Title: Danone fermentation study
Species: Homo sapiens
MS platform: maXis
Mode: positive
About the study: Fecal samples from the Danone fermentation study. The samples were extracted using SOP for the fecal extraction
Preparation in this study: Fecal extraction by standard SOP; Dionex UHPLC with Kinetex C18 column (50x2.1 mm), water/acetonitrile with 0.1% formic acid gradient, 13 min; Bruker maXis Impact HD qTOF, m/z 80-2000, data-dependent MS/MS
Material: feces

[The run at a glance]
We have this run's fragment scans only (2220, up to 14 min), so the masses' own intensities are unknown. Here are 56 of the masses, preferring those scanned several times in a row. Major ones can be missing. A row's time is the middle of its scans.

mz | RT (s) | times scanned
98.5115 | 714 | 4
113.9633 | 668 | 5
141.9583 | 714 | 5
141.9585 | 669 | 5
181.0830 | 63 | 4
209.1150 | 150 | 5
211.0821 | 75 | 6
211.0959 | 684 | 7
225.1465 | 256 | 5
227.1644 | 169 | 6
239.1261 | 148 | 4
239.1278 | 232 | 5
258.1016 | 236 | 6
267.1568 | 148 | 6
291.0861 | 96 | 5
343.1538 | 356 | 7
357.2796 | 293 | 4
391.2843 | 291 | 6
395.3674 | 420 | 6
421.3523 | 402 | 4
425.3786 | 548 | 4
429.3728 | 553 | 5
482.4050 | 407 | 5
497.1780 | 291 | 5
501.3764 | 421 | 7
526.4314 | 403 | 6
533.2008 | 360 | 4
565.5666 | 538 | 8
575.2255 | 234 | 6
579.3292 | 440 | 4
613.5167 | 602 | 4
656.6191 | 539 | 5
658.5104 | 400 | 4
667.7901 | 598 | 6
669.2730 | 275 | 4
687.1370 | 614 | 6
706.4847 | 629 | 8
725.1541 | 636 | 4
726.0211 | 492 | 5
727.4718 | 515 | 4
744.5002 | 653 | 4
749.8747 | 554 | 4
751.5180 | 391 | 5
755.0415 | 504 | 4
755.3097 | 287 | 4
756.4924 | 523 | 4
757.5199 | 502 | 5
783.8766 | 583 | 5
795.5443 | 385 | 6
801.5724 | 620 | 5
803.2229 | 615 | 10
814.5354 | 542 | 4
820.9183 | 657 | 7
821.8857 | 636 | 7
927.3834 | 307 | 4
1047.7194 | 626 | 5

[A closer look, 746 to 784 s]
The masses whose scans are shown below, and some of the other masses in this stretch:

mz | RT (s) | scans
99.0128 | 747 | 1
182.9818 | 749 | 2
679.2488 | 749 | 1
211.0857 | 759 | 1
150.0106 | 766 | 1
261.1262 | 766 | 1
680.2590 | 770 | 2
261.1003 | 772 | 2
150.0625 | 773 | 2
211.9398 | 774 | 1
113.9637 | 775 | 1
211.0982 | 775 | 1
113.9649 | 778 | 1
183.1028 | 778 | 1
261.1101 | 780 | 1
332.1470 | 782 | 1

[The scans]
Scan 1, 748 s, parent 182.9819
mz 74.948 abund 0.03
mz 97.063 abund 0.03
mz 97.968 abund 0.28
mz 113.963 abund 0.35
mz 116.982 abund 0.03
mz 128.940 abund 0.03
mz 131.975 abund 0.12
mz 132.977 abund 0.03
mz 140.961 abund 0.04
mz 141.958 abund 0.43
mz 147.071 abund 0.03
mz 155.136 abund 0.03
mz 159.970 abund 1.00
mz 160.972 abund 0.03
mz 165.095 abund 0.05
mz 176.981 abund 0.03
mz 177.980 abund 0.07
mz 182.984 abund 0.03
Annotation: Reads as inorganic or metal-containing ion. (p = 0.80)

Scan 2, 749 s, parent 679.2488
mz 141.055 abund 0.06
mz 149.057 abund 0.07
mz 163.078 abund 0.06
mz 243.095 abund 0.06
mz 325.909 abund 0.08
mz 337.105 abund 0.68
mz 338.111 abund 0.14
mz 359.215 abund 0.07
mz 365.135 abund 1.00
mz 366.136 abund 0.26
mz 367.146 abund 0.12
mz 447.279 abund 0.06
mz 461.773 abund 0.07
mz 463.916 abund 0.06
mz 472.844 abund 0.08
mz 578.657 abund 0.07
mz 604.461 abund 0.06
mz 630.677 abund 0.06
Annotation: Ion formula probably C35H35N8O5S+. This scan alone may not settle the call. (p = 0.71).
Peak formulas, by exact mass:
  m/z 141.055 C7H9O3+
  m/z 163.078 C7H15O2S+
Possible structures for C35H34N8O5S [M+H]+ (probability):
  [C-]#[N+]C(=Cc1cc2c(s1)-c1ccc(N(C)CCOC(=O)NCc3ccc(COc4nc(N)nc5nc[nH]c45)cc3)cc1C2(C)C)C(=O)OC, p=0.19
  COC(=O)C(C#N)=Cc1cc2c(s1)-c1ccc(N(C)CCOC(=O)NCc3ccc(COc4nc(N)nc5nc[nH]c45)cc3)cc1C2(C)C, p=0.09
  other, p=0.72

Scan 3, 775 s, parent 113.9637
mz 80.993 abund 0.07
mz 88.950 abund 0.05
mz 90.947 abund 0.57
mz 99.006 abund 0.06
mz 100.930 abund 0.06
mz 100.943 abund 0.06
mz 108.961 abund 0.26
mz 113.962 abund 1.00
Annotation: Reads as inorganic or metal-containing ion. (p = 0.80)

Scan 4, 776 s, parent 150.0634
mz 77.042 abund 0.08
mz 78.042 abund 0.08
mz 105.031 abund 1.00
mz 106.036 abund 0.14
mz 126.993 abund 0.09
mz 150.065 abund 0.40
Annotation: Ion formula probably C5H9N3NaO+.

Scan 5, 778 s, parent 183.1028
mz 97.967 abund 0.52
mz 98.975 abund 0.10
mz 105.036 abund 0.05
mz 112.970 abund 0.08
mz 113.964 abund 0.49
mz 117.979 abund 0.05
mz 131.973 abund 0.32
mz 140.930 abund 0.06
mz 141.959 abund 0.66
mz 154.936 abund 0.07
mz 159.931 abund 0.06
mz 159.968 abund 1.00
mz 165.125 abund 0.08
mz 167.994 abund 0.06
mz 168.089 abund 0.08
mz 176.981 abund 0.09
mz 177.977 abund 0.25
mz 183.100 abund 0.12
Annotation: Reads as inorganic or metal-containing ion. (p = 0.80)

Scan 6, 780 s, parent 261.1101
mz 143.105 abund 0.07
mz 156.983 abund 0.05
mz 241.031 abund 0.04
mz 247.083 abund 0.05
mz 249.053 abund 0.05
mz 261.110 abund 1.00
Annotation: Composition C13H18NaO4+; not identified further. Another ion of the same compound would help confirm this.

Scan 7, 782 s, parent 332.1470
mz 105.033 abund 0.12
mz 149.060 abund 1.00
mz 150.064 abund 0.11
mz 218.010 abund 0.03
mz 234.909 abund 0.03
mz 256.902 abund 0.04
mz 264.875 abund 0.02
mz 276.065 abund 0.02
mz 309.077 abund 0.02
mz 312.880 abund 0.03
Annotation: [M+NH4]+ of C18H18O5; best candidate, uncertain: Diethylene glycol dibenzoate, O=C(OCCOCCOC(=O)c1ccccc1)c1ccccc1. This scan alone may not settle the call. (p = 0.68).
Peak formulas, by exact mass:
  m/z 105.033 C7H5O+
  m/z 149.060 C9H9O2+
Possible structures for C18H18O5 [M+NH4]+ (probability):
  Diethylene glycol dibenzoate, O=C(OCCOCCOC(=O)c1ccccc1)c1ccccc1, p=0.68
  other, p=0.32

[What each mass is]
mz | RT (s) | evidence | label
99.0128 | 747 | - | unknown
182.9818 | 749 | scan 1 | probably an inorganic or metal-containing ion
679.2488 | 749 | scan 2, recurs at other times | tentatively C35H35N8O5S+ (perhaps background, or a peak's tail)
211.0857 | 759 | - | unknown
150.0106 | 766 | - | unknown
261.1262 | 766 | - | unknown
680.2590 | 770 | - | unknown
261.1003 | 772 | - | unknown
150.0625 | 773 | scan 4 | tentatively C5H9N3NaO+
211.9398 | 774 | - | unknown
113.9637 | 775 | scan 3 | probably an inorganic or metal-containing ion
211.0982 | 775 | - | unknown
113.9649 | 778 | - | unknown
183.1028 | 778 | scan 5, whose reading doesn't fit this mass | unknown
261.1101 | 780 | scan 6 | probably C13H18NaO4+
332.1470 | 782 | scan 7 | tentatively Diethylene glycol dibenzoate, C18H18O5 [M+NH4]+, usually a lab contaminant